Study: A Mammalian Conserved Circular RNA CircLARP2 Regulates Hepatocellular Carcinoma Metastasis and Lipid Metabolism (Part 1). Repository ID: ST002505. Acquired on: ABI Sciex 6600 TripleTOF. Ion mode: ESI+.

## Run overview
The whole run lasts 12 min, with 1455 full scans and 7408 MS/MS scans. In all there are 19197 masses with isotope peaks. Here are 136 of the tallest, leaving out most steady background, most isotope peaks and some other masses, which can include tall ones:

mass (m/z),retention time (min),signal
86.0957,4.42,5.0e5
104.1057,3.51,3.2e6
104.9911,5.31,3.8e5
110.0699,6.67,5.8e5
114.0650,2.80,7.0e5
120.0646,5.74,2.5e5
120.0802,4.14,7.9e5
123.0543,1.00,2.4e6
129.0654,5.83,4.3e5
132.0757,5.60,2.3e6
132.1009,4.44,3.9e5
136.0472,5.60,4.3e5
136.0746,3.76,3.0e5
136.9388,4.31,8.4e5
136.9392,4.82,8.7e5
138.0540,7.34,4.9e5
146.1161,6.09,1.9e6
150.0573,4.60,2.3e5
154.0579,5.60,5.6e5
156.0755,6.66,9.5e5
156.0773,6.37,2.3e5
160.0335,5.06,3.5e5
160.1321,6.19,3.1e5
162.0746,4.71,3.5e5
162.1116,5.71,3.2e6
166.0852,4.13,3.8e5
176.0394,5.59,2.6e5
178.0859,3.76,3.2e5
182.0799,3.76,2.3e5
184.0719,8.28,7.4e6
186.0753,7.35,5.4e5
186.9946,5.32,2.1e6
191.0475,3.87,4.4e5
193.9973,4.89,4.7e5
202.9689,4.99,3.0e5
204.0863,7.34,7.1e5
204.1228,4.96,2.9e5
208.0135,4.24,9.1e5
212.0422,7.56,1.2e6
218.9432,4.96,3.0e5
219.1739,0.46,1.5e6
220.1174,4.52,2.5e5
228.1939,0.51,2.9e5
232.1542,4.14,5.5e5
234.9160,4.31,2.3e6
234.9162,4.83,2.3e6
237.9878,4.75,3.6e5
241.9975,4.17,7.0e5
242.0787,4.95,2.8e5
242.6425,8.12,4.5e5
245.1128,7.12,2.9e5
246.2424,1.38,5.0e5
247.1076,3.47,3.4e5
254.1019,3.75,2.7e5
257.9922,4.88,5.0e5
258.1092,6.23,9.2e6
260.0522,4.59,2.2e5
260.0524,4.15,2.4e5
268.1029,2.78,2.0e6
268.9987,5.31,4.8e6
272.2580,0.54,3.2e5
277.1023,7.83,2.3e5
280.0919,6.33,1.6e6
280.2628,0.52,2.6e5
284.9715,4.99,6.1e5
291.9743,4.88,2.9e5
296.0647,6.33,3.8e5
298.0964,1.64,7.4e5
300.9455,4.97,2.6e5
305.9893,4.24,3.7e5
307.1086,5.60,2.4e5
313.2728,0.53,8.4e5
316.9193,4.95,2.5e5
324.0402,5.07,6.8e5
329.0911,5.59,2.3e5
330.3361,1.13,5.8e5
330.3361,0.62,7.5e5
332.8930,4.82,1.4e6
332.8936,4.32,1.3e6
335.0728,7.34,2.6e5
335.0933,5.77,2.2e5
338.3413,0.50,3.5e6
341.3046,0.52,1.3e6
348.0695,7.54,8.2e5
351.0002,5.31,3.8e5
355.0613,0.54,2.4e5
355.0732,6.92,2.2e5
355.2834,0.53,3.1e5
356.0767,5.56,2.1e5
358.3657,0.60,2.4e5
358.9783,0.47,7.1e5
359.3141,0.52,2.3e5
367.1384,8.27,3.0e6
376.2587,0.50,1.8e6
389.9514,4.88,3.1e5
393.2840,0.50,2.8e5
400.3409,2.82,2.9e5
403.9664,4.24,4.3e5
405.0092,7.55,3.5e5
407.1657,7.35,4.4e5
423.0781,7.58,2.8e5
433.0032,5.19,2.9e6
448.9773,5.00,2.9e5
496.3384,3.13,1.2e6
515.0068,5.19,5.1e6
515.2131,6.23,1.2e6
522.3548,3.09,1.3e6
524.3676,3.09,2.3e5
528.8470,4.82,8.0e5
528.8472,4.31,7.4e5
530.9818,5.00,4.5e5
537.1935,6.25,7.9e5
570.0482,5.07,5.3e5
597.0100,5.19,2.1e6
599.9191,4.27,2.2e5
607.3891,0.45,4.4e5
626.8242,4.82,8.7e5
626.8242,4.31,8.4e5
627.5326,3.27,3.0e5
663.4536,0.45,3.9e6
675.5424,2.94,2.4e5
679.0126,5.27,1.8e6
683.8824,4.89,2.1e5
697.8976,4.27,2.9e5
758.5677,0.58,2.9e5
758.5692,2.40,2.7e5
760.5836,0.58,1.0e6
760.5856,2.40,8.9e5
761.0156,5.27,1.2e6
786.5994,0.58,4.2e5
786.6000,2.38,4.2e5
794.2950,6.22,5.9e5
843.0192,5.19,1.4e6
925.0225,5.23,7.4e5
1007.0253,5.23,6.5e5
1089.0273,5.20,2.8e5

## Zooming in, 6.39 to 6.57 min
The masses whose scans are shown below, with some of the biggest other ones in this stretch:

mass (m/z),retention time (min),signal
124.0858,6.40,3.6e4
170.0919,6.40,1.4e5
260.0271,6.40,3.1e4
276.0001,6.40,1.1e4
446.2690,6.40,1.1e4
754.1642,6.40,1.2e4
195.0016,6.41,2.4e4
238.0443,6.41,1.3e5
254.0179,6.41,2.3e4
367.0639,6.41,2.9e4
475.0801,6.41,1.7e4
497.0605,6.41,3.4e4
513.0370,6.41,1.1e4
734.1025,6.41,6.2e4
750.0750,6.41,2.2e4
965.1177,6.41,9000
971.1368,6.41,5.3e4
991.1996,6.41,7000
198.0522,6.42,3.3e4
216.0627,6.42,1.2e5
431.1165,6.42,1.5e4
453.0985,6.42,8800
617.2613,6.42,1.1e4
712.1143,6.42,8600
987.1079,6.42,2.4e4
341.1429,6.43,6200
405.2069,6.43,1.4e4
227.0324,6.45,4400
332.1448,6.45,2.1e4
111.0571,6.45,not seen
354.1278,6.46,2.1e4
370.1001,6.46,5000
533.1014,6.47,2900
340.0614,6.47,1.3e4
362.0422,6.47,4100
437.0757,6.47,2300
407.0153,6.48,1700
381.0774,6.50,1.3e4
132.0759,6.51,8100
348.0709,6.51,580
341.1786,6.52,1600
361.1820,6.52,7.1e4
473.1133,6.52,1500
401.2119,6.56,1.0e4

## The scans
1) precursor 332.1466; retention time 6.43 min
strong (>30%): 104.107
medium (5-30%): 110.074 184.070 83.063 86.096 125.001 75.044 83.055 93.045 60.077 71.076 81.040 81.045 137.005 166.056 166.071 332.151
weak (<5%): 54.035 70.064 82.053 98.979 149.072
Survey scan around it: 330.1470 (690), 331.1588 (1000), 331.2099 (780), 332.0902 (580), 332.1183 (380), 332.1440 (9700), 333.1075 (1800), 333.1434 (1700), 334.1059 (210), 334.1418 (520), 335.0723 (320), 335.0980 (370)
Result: Low-mass fragments fit 104.107 C5H14NO+, 86.096 C5H12N+, 81.045 C4H5N2+, 75.044 C3H7O2+. Often a marker: 104.107 (choline); isomers are possible.

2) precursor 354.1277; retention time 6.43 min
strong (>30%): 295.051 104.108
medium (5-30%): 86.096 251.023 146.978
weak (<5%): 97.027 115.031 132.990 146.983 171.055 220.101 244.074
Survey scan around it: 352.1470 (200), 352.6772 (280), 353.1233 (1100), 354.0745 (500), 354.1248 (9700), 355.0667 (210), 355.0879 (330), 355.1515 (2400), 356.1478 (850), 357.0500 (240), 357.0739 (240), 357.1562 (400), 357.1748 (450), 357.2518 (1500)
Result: Best ion formula, uncertain: C11H26NNaO8P+. Another ion of the same compound would help confirm this. Much of the strong signal is not assigned to this ion.

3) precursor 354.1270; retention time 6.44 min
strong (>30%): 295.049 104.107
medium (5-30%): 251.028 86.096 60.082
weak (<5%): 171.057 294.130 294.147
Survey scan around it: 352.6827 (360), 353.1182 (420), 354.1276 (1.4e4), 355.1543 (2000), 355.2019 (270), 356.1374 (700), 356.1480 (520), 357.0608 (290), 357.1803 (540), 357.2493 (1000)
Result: C11H26NNaO8P+; most likely C11H26NO8P as [M+Na]+. No structure assigned. Another ion of the same compound would help confirm this.
Assigned peaks:
- 251.028 C6H13NaO7P+
- 104.107 C5H14NO+
- 86.096 C5H12N+
- 60.082 C3H10N+

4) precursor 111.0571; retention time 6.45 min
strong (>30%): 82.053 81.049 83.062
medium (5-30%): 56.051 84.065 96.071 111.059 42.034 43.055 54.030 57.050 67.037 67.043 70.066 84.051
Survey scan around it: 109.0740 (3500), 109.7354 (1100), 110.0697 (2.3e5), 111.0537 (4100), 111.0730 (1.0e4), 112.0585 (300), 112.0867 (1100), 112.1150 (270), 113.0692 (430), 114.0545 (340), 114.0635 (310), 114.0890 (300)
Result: Neutral losses: CO to 83.062. Low-mass fragments fit 83.062 C4H7N2+, 56.051 C3H6N+, 43.055 C3H7+, 42.034 C2H4N+.

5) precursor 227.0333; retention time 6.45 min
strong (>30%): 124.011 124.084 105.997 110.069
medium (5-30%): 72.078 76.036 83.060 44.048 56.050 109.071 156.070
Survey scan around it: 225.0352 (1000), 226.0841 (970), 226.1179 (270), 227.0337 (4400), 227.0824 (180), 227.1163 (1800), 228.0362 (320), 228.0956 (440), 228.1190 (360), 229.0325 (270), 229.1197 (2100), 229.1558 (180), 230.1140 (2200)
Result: Low-mass fragments fit 83.060 C4H7N2+, 56.050 C3H6N+.

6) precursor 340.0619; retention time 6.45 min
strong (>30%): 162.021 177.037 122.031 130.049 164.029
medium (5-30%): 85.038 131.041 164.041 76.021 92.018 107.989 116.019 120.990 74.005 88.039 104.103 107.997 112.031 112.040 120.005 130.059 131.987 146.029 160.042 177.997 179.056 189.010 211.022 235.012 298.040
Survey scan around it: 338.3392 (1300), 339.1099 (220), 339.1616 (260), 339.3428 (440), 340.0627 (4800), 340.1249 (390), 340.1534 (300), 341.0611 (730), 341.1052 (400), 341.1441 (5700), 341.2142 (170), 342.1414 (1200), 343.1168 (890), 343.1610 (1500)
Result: Neutral losses: C6H8O6 to 164.029. Low-mass fragments fit 112.040 C5H6NO2+, 88.039 C3H6NO2+.

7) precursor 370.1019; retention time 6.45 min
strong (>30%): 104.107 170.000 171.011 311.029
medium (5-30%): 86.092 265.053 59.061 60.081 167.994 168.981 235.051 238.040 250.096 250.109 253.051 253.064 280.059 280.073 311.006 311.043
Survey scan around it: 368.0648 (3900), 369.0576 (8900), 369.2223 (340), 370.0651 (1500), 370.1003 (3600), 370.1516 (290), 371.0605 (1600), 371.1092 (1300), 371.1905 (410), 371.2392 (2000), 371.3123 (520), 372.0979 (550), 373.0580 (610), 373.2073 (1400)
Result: Comes out with scan 3, and together they fit one molecule, C11H26NO8P, as [M+Na]+ there and [M+K]+ here. That would make the ion C11H26KNO8P+.
Assigned peaks:
- 311.029 C8H17KO8P+
- 280.059 C11H15KNO5+
- 250.096 C8H22KNO3P+
- 235.051 C7H17KO4P+
- 104.107 C5H14NO+
- 60.081 C3H10N+

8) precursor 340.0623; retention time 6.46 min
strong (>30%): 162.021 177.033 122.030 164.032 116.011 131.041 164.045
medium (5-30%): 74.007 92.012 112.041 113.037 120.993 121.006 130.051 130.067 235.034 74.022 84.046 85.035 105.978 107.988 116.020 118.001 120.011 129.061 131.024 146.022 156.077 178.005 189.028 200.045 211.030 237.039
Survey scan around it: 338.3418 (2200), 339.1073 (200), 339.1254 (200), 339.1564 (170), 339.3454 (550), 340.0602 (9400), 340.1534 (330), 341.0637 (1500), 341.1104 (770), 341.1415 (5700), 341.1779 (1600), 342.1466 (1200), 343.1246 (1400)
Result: Neutral losses: C6H8O6 to 164.032. Low-mass fragments fit 84.046 C4H6NO+.

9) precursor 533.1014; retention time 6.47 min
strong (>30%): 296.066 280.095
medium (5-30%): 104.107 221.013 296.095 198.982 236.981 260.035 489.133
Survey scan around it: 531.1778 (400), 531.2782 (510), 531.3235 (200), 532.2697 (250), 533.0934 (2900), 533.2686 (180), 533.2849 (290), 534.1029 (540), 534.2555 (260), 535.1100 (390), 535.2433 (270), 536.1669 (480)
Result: Low-mass fragments fit 104.107 C5H14NO+. Often a marker: 104.107 (choline); isomers are possible. Candidate ion formulas, none certain: C22H26N2NaO8S2+, score 0.11.

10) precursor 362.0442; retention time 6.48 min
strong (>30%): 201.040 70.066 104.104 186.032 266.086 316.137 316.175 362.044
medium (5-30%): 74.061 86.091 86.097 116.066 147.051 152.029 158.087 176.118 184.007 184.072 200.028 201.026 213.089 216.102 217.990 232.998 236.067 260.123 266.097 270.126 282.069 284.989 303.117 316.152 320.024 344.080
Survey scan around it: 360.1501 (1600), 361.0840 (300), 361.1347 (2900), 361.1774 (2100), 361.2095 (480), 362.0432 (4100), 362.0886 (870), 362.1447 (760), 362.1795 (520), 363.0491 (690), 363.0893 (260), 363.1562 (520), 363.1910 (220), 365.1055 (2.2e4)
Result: Low-mass fragments fit 86.097 C5H12N+, 70.066 C4H8N+. Often a marker: 70.066 (proline immonium); isomers are possible.

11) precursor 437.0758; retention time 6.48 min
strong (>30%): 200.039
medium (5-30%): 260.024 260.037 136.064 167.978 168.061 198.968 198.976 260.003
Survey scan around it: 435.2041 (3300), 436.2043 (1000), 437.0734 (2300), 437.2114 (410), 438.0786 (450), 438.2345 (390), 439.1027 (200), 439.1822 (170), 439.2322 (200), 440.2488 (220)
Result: Candidate ion formulas, none certain: C17H17N4O8S+, score 0.26; C11H18N4NaO13+, score 0.09.

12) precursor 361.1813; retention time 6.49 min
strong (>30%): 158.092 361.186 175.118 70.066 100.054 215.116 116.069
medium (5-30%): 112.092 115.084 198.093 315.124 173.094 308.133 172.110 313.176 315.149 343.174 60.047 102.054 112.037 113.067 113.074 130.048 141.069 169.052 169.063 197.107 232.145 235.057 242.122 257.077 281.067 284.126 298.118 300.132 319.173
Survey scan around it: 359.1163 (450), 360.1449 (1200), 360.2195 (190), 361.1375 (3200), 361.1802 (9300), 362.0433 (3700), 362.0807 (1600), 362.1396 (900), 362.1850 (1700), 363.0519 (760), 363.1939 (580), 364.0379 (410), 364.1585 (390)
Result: Neutral losses: C2H2O to 319.173, CH4S to 313.176. Low-mass fragments fit 116.069 C5H10NO2+, 102.054 C4H8NO2+, 70.066 C4H8N+. Often a marker: 70.066 (proline immonium); isomers are possible.

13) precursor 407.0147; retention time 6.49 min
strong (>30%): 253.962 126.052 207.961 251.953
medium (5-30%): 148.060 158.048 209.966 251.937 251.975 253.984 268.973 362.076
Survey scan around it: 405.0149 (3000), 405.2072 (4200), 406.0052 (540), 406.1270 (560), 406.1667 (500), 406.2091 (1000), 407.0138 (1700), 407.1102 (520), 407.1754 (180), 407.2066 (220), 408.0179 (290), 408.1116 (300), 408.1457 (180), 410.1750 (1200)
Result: Reads as inorganic or metal-containing ion.

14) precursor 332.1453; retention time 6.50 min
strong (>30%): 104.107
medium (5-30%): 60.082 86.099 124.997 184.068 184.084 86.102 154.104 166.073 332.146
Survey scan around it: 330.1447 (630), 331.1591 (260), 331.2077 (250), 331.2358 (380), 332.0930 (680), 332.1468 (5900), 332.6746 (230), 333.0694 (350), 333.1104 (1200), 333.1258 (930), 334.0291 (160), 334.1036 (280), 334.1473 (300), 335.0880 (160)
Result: Comes out with scan 3, and the two masses fit one molecule, C11H26NO8P, as [M+Na]+ there and [M+H]+ here. Without that clue: Low-mass fragments fit 104.107 C5H14NO+, 60.082 C3H10N+. Often a marker: 104.107 (choline); isomers are possible.

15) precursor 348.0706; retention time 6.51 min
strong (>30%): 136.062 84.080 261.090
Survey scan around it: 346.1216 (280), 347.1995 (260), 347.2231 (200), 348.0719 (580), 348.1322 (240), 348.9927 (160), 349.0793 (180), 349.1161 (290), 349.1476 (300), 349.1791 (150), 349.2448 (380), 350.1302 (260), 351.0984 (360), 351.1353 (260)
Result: Best ion formula, uncertain: C10H15N5O7P+.
Possible structures for C10H14N5O7P [M+H]+ (probability):
- 2'-Adenylic acid, Nc1ncnc2c1ncn2C1OC(CO)C(O)C1OP(=O)(O)O (0.26)
- none of these (0.74)
Assigned peaks:
- 84.080 C5H10N+

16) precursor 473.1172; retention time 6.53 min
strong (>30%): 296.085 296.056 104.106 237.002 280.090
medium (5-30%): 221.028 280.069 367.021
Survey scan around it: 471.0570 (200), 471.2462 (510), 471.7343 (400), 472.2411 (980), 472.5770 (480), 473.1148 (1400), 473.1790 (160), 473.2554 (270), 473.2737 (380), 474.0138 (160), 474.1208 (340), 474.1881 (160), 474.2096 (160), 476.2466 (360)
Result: Low-mass fragments fit 104.106 C5H14NO+. Often a marker: 104.106 (choline); isomers are possible. Candidate ion formulas, none certain: C14H27N4O10P2+, score 0.14. The spectrum may be mixed.

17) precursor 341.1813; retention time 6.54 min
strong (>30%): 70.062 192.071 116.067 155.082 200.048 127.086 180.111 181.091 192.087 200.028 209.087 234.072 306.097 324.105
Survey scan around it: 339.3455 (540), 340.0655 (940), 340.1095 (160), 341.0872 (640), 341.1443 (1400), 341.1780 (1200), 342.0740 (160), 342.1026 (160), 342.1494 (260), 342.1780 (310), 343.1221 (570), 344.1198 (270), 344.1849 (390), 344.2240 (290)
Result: Best ion formula, uncertain: C15H25N4O5+. The spectrum may be mixed.

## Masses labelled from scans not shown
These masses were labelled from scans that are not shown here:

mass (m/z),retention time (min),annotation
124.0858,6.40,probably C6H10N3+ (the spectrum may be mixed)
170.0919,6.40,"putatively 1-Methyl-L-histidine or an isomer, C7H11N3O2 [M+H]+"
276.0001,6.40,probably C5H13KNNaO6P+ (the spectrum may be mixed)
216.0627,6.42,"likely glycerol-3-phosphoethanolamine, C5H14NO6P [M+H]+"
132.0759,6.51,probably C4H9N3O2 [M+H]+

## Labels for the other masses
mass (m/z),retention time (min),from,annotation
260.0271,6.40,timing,probably [M+2Na-H]+ of the molecule that gives 216.0627 (likely glycerol-3-phosphoethanolamine)
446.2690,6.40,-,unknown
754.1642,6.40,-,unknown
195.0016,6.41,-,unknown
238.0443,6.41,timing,probably [M+Na]+ of the molecule that gives 216.0627 (likely glycerol-3-phosphoethanolamine)
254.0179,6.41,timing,probably [M+K]+ of the molecule that gives 216.0627 (likely glycerol-3-phosphoethanolamine)
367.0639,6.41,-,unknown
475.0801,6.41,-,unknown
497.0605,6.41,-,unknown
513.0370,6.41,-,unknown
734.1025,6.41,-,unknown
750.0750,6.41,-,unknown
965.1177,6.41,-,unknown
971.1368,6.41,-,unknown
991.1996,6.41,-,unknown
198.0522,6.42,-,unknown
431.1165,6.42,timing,probably [2M+H]+ of the molecule that gives 216.0627 (likely glycerol-3-phosphoethanolamine)
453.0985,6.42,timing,probably [2M+Na]+ of the molecule that gives 216.0627 (likely glycerol-3-phosphoethanolamine)
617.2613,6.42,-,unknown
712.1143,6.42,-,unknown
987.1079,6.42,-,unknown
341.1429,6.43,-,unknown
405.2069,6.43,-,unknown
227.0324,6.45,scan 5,unknown
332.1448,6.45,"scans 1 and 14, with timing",probably [M+H]+ of the molecule that gives 354.1278 (C11H26NO8P)
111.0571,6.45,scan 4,unknown
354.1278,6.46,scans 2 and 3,probably C11H26NO8P [M+Na]+
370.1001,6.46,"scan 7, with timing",probably [M+K]+ of the molecule that gives 354.1278 (C11H26NO8P)
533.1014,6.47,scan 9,unknown
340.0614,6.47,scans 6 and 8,unknown
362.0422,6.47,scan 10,unknown
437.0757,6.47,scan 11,unknown
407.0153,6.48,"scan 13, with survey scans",probably an isotope peak of 405.0190
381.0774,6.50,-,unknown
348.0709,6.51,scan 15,tentatively C10H15N5O7P+
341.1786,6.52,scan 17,tentatively C15H25N4O5+ (the spectrum may be mixed)
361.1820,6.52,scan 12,unknown
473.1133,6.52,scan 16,unknown
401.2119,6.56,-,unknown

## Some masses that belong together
- At 6.42 min, 6 masses probably come from one molecule, likely glycerol-3-phosphoethanolamine (C5H14NO6P): 216.0627 [M+H]+, 238.0443 [M+Na]+, 254.0179 [M+K]+, 260.0271 [M+2Na-H]+, 431.1165 [2M+H]+ and 453.0985 [2M+Na]+.
- At 6.46 min, 3 masses probably come from one molecule, C11H26NO8P: 354.1278 [M+Na]+, 332.1448 [M+H]+ and 370.1001 [M+K]+.